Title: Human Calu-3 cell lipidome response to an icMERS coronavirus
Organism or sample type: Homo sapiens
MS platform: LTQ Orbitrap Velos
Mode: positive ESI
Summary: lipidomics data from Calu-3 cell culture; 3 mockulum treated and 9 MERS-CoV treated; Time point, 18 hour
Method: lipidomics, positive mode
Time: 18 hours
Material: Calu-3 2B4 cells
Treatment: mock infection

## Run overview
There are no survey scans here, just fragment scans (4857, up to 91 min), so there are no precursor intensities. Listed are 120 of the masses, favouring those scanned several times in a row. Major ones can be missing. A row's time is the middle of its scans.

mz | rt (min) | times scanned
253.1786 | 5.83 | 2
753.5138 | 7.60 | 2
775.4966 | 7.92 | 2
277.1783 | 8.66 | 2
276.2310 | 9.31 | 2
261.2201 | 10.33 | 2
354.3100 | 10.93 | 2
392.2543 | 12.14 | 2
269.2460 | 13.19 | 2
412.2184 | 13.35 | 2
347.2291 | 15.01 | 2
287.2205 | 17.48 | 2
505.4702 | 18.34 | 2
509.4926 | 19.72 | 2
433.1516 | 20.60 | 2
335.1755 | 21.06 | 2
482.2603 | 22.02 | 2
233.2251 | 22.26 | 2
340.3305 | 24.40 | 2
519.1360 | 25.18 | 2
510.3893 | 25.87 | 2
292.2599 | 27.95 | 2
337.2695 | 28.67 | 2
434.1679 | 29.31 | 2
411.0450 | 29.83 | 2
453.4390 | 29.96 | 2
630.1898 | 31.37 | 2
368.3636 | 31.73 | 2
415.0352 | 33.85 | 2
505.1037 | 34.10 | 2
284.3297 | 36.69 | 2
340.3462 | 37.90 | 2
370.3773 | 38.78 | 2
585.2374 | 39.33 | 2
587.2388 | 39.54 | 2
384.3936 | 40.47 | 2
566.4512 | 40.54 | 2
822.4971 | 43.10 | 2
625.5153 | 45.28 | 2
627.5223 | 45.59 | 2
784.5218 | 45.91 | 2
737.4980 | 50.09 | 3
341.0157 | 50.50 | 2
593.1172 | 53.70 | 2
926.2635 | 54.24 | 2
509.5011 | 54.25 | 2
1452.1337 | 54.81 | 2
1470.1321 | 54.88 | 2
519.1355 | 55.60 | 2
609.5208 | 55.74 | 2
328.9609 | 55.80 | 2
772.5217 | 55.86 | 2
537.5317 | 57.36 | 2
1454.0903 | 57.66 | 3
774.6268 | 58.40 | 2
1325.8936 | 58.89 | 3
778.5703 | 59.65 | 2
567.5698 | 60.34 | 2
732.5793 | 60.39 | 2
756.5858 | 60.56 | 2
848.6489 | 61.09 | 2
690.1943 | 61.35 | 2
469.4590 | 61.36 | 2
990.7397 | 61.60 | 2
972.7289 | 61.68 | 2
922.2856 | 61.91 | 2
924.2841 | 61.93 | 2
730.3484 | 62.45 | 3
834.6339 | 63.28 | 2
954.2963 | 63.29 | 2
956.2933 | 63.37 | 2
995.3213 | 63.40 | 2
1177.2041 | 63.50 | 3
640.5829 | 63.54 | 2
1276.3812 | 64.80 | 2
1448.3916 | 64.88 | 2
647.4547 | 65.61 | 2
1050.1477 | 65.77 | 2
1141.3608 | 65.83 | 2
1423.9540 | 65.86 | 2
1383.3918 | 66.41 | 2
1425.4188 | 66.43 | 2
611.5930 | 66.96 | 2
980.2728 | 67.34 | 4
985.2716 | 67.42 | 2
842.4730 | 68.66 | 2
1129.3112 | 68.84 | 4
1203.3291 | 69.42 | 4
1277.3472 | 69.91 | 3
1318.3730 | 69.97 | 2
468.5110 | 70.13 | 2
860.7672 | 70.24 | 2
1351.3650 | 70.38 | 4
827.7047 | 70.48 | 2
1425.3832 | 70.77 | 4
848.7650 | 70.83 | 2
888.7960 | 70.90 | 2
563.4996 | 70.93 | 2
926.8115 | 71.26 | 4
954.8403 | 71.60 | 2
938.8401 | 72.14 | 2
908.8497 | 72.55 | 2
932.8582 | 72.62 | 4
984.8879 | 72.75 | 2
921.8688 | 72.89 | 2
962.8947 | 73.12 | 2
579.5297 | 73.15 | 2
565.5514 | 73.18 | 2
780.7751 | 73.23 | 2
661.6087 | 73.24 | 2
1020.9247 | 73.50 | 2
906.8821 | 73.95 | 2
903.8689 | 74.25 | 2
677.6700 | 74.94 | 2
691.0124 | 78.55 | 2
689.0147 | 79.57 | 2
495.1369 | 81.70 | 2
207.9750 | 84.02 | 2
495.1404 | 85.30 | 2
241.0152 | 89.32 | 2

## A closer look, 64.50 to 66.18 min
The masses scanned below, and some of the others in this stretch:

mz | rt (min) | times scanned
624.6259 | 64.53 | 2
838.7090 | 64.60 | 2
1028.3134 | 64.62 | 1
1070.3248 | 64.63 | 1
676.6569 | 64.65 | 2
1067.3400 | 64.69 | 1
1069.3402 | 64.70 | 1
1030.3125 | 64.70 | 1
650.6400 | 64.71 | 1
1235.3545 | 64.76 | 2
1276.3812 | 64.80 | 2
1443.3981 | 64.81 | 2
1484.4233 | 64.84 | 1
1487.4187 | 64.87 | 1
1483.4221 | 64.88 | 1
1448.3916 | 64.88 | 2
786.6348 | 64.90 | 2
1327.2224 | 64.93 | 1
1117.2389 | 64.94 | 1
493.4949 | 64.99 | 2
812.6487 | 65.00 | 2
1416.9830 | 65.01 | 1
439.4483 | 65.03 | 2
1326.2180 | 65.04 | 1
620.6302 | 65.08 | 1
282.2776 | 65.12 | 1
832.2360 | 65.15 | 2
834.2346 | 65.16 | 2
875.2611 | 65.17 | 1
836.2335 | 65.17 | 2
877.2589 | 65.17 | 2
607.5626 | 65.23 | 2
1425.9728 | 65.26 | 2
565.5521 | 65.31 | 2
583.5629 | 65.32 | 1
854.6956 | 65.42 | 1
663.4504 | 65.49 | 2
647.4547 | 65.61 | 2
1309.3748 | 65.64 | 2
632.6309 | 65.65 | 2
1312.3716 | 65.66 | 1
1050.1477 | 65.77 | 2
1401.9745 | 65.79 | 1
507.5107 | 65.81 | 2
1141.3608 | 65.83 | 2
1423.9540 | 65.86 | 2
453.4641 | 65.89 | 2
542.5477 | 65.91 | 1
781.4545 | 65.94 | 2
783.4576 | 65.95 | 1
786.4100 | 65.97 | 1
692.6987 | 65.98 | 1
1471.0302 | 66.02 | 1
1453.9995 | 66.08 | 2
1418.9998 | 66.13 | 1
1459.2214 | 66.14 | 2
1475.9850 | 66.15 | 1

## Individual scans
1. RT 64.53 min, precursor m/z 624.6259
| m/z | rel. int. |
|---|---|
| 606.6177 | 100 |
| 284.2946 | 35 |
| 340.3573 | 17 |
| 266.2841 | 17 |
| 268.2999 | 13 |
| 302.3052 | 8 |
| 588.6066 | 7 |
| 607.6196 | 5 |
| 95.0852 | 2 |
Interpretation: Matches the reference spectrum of Cer 40:0;O2: C40H81NO3, ion [M+H]+. Sum composition; the individual chains are not resolved.
Peak formulas, by exact mass: 606.6177 C40H80NO2+ (loss of H2O); 588.6066 C40H78NO+ (loss of 2 H2O); 340.3573 C22H46NO+; 302.3052 C18H40NO2+; 284.2946 C18H38NO+; 268.2999 C18H38N+; 266.2841 C18H36N+; 95.0852 C7H11+

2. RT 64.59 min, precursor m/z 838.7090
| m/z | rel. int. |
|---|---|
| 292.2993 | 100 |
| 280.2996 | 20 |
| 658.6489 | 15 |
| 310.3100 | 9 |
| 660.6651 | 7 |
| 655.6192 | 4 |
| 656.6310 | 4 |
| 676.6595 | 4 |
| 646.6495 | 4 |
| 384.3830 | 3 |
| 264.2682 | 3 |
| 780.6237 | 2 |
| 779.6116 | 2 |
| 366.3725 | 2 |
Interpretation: C50H96NO8+; most likely C50H95NO8 as [M+H]+. No structure assigned. Confidence 0.98.
Peak formulas, by exact mass: 660.6651 C44H86NO2+; 658.6489 C44H84NO2+; 310.3100 C20H40NO+; 292.2993 C20H38N+; 280.2996 C19H38N+

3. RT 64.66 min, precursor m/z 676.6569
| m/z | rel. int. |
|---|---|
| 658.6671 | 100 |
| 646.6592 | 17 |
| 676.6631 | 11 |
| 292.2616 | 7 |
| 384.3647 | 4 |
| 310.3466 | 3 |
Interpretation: Ion formula C44H86NO3+; adduct and structure open. A better scan would help confirm this. Some main peaks are unassigned, so the spectrum may be mixed.

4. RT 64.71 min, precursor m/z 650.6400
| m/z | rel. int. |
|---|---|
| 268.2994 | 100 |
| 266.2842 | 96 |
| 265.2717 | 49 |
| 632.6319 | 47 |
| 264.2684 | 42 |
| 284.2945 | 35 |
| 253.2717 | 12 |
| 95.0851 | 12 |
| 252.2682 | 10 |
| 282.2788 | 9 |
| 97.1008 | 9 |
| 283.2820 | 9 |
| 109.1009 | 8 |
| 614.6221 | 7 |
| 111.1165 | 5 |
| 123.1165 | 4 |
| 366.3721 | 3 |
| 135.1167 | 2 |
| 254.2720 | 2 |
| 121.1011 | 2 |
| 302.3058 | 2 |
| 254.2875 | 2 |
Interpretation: The fragments point to ceramide: Cer 18:1;O2/24:0, C42H83NO3, [M+H]+.
Peak formulas, by exact mass: 632.6319 C42H82NO2+ (loss of H2O); 614.6221 C42H80NO+ (loss of 2 H2O); 284.2945 C18H38NO+; 282.2788 C18H36NO+; 268.2994 C18H38N+; 266.2842 C18H36N+; 264.2684 C18H34N+; 252.2682 C17H34N+; 123.1165 C9H15+; 111.1165 C8H15+; 109.1009 C8H13+; 97.1008 C7H13+; 95.0851 C7H11+

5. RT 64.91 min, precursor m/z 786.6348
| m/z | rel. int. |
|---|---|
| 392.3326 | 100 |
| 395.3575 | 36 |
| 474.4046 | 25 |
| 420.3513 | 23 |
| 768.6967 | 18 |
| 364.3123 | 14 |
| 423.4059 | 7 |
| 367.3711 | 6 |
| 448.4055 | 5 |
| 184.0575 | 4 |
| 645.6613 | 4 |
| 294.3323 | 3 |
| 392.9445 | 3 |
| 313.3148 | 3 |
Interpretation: Ion formula C45H89NO7P+; adduct and structure open. A better scan would help confirm this.

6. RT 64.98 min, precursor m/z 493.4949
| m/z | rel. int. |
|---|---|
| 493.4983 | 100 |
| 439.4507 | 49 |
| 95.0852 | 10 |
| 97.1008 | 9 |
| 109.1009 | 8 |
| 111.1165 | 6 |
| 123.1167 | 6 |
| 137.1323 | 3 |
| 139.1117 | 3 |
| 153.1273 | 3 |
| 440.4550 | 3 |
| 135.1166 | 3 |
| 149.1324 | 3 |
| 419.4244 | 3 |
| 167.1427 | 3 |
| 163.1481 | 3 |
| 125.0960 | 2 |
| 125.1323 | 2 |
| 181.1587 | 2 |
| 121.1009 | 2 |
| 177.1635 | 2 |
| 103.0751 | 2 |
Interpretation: Tentative composition C33H65O2+. A better scan would help confirm this. Confidence 0.64.
Peak formulas, by exact mass: 493.4983 precursor; 439.4507 C29H59O2+ (loss of C4H6); 419.4244 C29H55O+ (loss of C4H10O); 181.1587 C12H21O+; 177.1635 C13H21+; 167.1427 C11H19O+; 163.1481 C12H19+; 153.1273 C10H17O+; 149.1324 C11H17+; 139.1117 C9H15O+; 137.1323 C10H17+; 135.1166 C10H15+; 125.1323 C9H17+; 125.0960 C8H13O+; 123.1167 C9H15+; 121.1009 C9H13+; 111.1165 C8H15+; 109.1009 C8H13+; 97.1008 C7H13+; 95.0852 C7H11+

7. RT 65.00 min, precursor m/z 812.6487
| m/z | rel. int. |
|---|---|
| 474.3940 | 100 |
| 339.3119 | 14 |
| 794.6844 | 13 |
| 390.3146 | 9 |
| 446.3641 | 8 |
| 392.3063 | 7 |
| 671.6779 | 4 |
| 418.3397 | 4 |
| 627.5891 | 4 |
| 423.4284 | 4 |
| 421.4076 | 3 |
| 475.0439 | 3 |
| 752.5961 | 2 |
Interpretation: Tentatively the lipid PE 42:1 (C47H92NO8P, [M+H-H2O]+). Confidence 0.50.
Peak formulas, by exact mass: 474.3940 C30H52NO3+; 446.3641 C28H48NO3+; 390.3146 C28H40N+

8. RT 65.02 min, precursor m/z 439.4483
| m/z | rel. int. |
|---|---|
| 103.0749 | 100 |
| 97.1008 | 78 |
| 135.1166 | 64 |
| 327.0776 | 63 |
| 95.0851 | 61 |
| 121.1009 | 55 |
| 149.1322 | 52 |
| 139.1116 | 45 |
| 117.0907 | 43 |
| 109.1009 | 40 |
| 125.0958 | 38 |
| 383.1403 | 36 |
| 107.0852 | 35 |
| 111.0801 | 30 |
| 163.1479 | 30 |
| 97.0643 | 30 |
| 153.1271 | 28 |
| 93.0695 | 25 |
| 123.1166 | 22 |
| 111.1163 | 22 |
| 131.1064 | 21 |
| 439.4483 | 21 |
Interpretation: C29H59O2+; most likely C29H58O2 as [M+H]+. No structure assigned. Confidence 0.95.
Chance of each structure for C29H58O2 [M+H]+: 0.24 Methyl octacosanoate, CCCCCCCCCCCCCCCCCCCCCCCCCCCC(=O)OC; 0.04 ethyl heptacosanoate, CCCCCCCCCCCCCCCCCCCCCCCCCCC(=O)OCC; 0.04 pentyl tetracosanoate, CCCCCCCCCCCCCCCCCCCCCCCC(=O)OCCCCC; 0.68 none of these
Peak formulas, by exact mass: 439.4483 precursor; 163.1479 C12H19+; 153.1271 C10H17O+; 149.1322 C11H17+; 139.1116 C9H15O+; 135.1166 C10H15+; 131.1064 C7H15O2+; 125.0958 C8H13O+; 123.1166 C9H15+; 121.1009 C9H13+; 117.0907 C6H13O2+; 111.1163 C8H15+; 111.0801 C7H11O+; 109.1009 C8H13+; 107.0852 C8H11+; 103.0749 C5H11O2+; 97.1008 C7H13+; 97.0643 C6H9O+; 95.0851 C7H11+; 93.0695 C7H9+

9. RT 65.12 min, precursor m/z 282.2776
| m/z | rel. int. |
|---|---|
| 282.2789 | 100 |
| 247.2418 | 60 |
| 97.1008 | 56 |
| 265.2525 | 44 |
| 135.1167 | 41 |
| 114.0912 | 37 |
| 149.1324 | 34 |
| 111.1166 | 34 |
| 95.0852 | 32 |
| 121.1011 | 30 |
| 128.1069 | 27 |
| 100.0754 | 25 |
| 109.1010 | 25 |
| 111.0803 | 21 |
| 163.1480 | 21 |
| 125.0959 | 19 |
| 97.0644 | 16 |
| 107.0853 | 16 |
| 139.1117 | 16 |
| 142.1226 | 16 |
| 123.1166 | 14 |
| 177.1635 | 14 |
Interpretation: Lipid FA 18:1 amide (C18H35NO, [M+H]+), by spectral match. The chain is known only by its carbons and double bonds.
Peak formulas, by exact mass: 282.2789 precursor; 265.2525 C18H33O+ (loss of NH3); 247.2418 C18H31+ (loss of H2O + NH3); 149.1324 C11H17+; 142.1226 C8H16NO+; 139.1117 C9H15O+; 135.1167 C10H15+; 128.1069 C7H14NO+; 125.0959 C8H13O+; 123.1166 C9H15+; 121.1011 C9H13+; 114.0912 C6H12NO+; 111.1166 C8H15+; 111.0803 C7H11O+; 109.1010 C8H13+; 107.0853 C8H11+; 100.0754 C5H10NO+; 97.1008 C7H13+; 97.0644 C6H9O+; 95.0852 C7H11+

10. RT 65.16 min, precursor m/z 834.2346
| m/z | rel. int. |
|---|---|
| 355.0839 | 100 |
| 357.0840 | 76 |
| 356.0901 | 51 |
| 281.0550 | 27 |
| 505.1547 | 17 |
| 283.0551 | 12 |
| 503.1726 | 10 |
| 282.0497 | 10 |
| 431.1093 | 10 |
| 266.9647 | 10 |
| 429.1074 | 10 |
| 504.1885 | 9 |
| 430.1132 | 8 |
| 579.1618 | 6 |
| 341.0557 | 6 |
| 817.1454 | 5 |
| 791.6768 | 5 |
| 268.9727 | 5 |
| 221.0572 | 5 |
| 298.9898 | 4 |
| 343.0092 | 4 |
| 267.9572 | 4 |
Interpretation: Reads as siloxane background ion. A better scan would help confirm this. Confidence 0.93.

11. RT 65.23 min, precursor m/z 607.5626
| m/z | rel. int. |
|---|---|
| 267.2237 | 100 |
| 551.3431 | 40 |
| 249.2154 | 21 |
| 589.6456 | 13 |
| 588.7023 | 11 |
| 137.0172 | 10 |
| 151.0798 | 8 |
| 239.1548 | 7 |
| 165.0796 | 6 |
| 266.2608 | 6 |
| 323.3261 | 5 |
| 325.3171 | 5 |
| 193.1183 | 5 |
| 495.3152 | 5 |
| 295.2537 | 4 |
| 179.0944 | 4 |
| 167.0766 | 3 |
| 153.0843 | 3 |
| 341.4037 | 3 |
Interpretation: Ion formula C39H75O4+; adduct and structure open. A better scan would help confirm this.

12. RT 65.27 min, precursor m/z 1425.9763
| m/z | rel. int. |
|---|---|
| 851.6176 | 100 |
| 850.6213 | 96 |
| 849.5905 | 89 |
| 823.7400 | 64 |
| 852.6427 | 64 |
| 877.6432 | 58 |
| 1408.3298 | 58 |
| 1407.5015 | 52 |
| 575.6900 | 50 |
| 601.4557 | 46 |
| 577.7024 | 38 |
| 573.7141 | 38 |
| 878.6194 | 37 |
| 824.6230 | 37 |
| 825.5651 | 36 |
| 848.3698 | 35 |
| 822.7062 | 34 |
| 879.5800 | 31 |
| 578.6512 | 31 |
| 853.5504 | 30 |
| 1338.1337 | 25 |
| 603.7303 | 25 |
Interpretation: Tentative composition C79H143O17P2+. Another ion of the same compound would help confirm this. Some main peaks are unassigned, so the spectrum may be mixed.

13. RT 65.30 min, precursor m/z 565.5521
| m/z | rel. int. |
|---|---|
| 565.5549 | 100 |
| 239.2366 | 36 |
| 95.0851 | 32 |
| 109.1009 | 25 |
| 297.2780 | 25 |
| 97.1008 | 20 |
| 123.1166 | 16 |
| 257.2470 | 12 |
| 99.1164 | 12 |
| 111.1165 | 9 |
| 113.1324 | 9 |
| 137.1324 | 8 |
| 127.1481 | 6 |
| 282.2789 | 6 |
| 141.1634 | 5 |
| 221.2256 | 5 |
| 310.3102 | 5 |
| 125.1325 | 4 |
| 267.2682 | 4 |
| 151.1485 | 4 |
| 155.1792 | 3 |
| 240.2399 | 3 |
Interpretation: Tentative composition C37H73O3+. Another ion of the same compound would help confirm this. Confidence 0.51.
Peak formulas, by exact mass: 565.5549 precursor; 297.2780 C19H37O2+; 267.2682 C18H35O+; 257.2470 C16H33O2+; 239.2366 C16H31O+; 221.2256 C16H29+; 155.1792 C11H23+; 151.1485 C11H19+; 141.1634 C10H21+; 137.1324 C10H17+; 127.1481 C9H19+; 125.1325 C9H17+; 123.1166 C9H15+; 113.1324 C8H17+; 111.1165 C8H15+; 109.1009 C8H13+; 99.1164 C7H15+; 97.1008 C7H13+; 95.0851 C7H11+

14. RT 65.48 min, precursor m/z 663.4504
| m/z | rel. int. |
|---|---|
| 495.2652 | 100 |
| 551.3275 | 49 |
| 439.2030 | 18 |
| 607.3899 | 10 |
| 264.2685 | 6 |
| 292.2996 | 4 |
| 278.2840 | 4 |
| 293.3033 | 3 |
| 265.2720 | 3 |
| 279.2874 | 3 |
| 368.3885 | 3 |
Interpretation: C42H63O4P, seen as [M+H]+. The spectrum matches Tris(2,4-di-tert-butylphenyl)phosphate, CC(C)(C)c1ccc(OP(=O)(Oc2ccc(C(C)(C)C)cc2C(C)(C)C)Oc2ccc(C(C)(C)C)cc2C(C)(C)C)c(C(C)(C)C)c1 (MSI level 2). Regioisomers cannot be ruled out by MS2.
Peak formulas, by exact mass: 607.3899 C38H56O4P+ (loss of C4H8); 551.3275 C34H48O4P+; 495.2652 C30H40O4P+; 439.2030 C26H32O4P+

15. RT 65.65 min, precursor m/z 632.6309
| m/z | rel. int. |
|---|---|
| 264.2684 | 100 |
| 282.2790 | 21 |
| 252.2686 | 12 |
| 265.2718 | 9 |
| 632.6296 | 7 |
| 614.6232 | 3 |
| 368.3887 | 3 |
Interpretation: Level 3: Cer 18:1;O2/24:0 | C42H83NO3 | [M+H-H2O]+.
Peak formulas, by exact mass: 632.6296 precursor; 282.2790 C18H36NO+; 264.2684 C18H34N+; 252.2686 C17H34N+

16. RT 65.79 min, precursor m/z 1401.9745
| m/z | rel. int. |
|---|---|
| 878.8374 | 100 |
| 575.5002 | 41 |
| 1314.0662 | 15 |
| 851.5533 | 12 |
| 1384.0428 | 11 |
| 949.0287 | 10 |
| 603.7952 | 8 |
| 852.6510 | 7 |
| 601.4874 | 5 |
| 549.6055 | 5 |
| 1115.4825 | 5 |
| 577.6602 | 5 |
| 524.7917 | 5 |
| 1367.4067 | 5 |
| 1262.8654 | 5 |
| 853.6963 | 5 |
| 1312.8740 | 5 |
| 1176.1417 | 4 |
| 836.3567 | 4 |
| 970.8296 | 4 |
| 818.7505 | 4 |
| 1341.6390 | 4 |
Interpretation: Tentative composition C77H143O17P2+. Another ion of the same compound would help confirm this. Some main peaks are unassigned, so the spectrum may be mixed.

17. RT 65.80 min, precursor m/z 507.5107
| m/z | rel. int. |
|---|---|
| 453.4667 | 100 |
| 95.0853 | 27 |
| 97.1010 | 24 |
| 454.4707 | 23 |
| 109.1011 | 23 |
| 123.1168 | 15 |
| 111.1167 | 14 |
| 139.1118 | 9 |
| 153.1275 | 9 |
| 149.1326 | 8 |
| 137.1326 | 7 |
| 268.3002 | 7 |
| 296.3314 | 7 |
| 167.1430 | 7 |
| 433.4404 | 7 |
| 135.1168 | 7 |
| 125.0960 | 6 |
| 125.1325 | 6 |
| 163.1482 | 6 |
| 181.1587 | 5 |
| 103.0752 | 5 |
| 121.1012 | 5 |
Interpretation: Tentative composition C34H67O2+. Confidence 0.52.
Peak formulas, by exact mass: 453.4667 C30H61O2+ (loss of C4H6); 433.4404 C30H57O+ (loss of C4H10O); 181.1587 C12H21O+; 167.1430 C11H19O+; 163.1482 C12H19+; 153.1275 C10H17O+; 149.1326 C11H17+; 139.1118 C9H15O+; 137.1326 C10H17+; 135.1168 C10H15+; 125.1325 C9H17+; 125.0960 C8H13O+; 123.1168 C9H15+; 121.1012 C9H13+; 111.1167 C8H15+; 109.1011 C8H13+; 103.0752 C5H11O2+; 97.1010 C7H13+; 95.0853 C7H11+

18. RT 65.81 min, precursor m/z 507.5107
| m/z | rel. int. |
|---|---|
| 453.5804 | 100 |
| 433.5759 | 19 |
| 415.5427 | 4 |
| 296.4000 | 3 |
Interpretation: Tentative composition C34H67O2+. A better scan would help confirm this.

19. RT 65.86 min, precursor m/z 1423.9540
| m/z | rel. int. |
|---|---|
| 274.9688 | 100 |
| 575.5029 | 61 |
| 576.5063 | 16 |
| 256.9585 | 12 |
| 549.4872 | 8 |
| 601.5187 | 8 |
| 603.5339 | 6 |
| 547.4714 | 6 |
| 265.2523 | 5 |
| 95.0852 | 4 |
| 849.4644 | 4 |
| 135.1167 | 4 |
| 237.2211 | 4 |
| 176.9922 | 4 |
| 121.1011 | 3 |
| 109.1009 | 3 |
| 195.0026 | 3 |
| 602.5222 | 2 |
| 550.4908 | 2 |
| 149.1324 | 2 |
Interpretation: Tentatively the lipid CL 68:4 (C77H142O17P2, [M+Na]+). Confidence 0.52.
Peak formulas, by exact mass: 274.9688 C3H10NaO9P2+; 265.2523 C18H33O+; 256.9585 C3H8NaO8P2+; 95.0852 C7H11+

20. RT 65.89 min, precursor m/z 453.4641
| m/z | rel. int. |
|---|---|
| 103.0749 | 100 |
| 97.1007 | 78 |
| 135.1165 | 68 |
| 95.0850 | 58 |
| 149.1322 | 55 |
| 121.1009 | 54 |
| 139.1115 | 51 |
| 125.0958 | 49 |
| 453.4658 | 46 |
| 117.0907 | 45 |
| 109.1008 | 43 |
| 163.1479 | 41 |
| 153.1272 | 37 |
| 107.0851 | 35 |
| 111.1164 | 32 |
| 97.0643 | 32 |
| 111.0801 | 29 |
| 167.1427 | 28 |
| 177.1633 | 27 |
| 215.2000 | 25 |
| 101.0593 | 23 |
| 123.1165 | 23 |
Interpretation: Tentatively methyl nonacosanoate, CCCCCCCCCCCCCCCCCCCCCCCCCCCCC(=O)OC or a related isomer (C30H60O2, [M+H]+). Confidence 0.51.
Chance of each structure for C30H60O2 [M+H]+: 0.37 methyl nonacosanoate, CCCCCCCCCCCCCCCCCCCCCCCCCCCCC(=O)OC; 0.06 ethyl octacosanoate, CCCCCCCCCCCCCCCCCCCCCCCCCCCC(=O)OCC; 0.04 Octyl docosanoate, CCCCCCCCCCCCCCCCCCCCCC(=O)OCCCCCCCC; 0.53 none of these
Peak formulas, by exact mass: 453.4658 precursor; 215.2000 C13H27O2+; 177.1633 C13H21+; 167.1427 C11H19O+; 163.1479 C12H19+; 153.1272 C10H17O+; 149.1322 C11H17+; 139.1115 C9H15O+; 135.1165 C10H15+; 125.0958 C8H13O+; 123.1165 C9H15+; 121.1009 C9H13+; 117.0907 C6H13O2+; 111.1164 C8H15+; 111.0801 C7H11O+; 109.1008 C8H13+; 107.0851 C8H11+; 103.0749 C5H11O2+; 101.0593 C5H9O2+; 97.1007 C7H13+; 97.0643 C6H9O+; 95.0850 C7H11+

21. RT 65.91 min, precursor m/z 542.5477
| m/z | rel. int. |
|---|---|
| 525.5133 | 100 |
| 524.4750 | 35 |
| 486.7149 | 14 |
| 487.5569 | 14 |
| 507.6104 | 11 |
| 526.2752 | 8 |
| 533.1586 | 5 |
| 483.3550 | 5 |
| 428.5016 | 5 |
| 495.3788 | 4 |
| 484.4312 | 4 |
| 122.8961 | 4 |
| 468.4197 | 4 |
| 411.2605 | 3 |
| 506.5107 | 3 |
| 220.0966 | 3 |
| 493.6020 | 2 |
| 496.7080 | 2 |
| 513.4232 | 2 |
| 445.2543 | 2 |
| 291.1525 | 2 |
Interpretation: Tentative composition C34H72NO3+.

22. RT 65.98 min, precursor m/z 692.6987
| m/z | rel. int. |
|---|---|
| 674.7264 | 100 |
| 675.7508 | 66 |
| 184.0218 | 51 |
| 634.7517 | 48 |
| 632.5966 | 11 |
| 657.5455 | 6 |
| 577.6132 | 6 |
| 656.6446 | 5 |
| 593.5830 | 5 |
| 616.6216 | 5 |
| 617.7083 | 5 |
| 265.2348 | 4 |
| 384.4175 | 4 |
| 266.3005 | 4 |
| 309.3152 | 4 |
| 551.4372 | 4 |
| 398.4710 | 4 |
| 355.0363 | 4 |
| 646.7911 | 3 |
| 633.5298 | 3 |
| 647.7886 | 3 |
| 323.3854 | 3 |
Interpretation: Reads as inorganic or metal-containing ion. Confidence 0.65.

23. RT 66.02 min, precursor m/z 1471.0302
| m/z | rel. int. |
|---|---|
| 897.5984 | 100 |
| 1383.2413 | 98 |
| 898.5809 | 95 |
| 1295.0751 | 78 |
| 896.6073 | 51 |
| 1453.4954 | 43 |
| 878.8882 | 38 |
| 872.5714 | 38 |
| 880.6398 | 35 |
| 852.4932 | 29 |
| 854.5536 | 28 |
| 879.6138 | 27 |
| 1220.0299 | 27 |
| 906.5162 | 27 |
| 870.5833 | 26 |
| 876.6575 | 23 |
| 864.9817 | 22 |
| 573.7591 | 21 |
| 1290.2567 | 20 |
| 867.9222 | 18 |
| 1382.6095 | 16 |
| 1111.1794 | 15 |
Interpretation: Tentative composition C81H150NO17P2+. Some main peaks are unassigned, so the spectrum may be mixed.

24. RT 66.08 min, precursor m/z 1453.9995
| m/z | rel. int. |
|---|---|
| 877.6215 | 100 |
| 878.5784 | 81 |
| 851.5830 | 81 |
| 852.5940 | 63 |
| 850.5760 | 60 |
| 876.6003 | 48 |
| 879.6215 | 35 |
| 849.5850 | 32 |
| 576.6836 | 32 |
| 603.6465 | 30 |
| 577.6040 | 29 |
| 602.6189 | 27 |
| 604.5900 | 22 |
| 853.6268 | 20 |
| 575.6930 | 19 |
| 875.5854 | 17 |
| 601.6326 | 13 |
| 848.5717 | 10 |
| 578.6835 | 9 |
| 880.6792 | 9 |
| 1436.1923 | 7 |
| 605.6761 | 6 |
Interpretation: Tentative composition C81H147O17P2+. Another ion of the same compound would help confirm this. Some main peaks are unassigned, so the spectrum may be mixed.

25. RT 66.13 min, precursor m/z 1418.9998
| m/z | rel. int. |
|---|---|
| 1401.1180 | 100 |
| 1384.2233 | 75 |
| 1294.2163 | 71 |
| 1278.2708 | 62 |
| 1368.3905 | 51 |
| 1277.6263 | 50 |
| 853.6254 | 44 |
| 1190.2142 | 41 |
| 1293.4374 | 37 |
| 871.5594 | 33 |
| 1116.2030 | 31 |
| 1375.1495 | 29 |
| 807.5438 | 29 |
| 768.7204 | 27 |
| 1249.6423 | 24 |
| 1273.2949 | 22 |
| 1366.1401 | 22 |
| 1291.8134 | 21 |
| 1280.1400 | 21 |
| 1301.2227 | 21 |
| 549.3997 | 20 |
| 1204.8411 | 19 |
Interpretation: Tentative composition C77H146NO17P2+. A better scan would help confirm this. Some main peaks are unassigned, so the spectrum may be mixed.

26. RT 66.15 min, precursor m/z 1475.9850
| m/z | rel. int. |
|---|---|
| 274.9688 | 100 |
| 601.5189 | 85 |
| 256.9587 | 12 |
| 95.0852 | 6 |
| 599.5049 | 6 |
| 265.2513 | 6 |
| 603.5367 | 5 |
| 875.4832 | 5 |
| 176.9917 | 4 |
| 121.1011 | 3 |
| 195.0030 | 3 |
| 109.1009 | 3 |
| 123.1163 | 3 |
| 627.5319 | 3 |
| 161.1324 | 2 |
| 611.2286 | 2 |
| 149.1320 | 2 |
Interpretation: Tentative composition C81H146NaO17P2+. Confidence 0.71.
Peak formulas, by exact mass: 274.9688 C3H10NaO9P2+; 265.2513 C18H33O+; 256.9587 C3H8NaO8P2+; 95.0852 C7H11+

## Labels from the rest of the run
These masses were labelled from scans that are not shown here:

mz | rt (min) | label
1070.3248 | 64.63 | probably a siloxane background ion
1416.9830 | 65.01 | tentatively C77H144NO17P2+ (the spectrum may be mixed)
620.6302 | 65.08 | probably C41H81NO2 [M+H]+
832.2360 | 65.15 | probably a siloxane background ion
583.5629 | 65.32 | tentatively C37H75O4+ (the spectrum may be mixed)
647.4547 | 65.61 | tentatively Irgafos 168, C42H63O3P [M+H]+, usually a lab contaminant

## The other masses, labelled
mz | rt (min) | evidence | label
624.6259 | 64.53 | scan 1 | putatively Cer 40:0;O2, C40H81NO3 [M+H]+
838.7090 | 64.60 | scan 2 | probably C50H95NO8 [M+H]+
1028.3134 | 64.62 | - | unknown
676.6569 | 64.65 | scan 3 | probably C44H86NO3+ (the spectrum may be mixed)
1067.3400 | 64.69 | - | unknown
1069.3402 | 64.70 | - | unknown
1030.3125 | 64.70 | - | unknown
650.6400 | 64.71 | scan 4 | Cer 18:1;O2/24:0, C42H83NO3 [M+H]+
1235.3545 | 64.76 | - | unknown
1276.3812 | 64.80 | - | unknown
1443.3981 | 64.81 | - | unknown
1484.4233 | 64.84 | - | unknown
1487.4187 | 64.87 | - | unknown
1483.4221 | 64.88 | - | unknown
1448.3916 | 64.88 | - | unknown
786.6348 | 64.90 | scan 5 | probably C45H89NO7P+
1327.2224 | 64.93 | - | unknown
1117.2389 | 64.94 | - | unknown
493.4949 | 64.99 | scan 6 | tentatively C33H65O2+
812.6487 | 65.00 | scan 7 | tentatively PE 42:1, C47H92NO8P [M+H-H2O]+
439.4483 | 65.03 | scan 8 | probably C29H58O2 [M+H]+
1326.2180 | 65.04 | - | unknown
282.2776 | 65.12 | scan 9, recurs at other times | putatively FA 18:1 amide, C18H35NO [M+H]+, usually a lab contaminant (perhaps background, or a peak's tail)
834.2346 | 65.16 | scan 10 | probably a siloxane background ion
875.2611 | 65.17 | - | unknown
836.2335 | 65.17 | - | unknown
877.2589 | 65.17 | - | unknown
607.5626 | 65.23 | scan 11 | probably C39H75O4+
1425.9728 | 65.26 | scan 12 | tentatively C79H143O17P2+ (the spectrum may be mixed)
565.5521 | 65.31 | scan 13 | tentatively C37H73O3+
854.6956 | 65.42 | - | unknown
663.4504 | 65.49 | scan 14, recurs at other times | putatively Tris(2,4-di-tert-butylphenyl)phosphate, C42H63O4P [M+H]+, usually a lab contaminant (perhaps background, or a peak's tail)
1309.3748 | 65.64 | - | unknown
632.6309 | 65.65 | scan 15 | Cer 18:1;O2/24:0, C42H83NO3 [M+H-H2O]+
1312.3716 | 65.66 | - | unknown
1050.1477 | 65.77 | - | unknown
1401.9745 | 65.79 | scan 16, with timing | probably [M+H]+ of the molecule that gives 1423.9540 (tentatively CL 68:4)
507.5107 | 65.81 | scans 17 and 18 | tentatively C34H67O2+
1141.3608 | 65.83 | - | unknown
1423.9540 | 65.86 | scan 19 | tentatively CL 68:4, C77H142O17P2 [M+Na]+
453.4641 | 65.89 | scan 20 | tentatively methyl nonacosanoate or an isomer, C30H60O2 [M+H]+
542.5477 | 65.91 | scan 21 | tentatively C34H72NO3+
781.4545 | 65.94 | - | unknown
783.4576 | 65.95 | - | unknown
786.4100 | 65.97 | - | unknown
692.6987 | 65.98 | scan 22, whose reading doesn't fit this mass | unknown
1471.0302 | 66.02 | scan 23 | tentatively C81H150NO17P2+ (the spectrum may be mixed)
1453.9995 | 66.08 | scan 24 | tentatively C81H147O17P2+ (the spectrum may be mixed)
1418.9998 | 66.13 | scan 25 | tentatively C77H146NO17P2+ (the spectrum may be mixed)
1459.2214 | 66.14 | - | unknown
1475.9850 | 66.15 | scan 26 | tentatively C81H146NaO17P2+

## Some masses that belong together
- At 65.86 min, 2 masses probably come from one molecule, tentatively CL 68:4 (C77H142O17P2): 1423.9540 [M+Na]+ and 1401.9745 [M+H]+.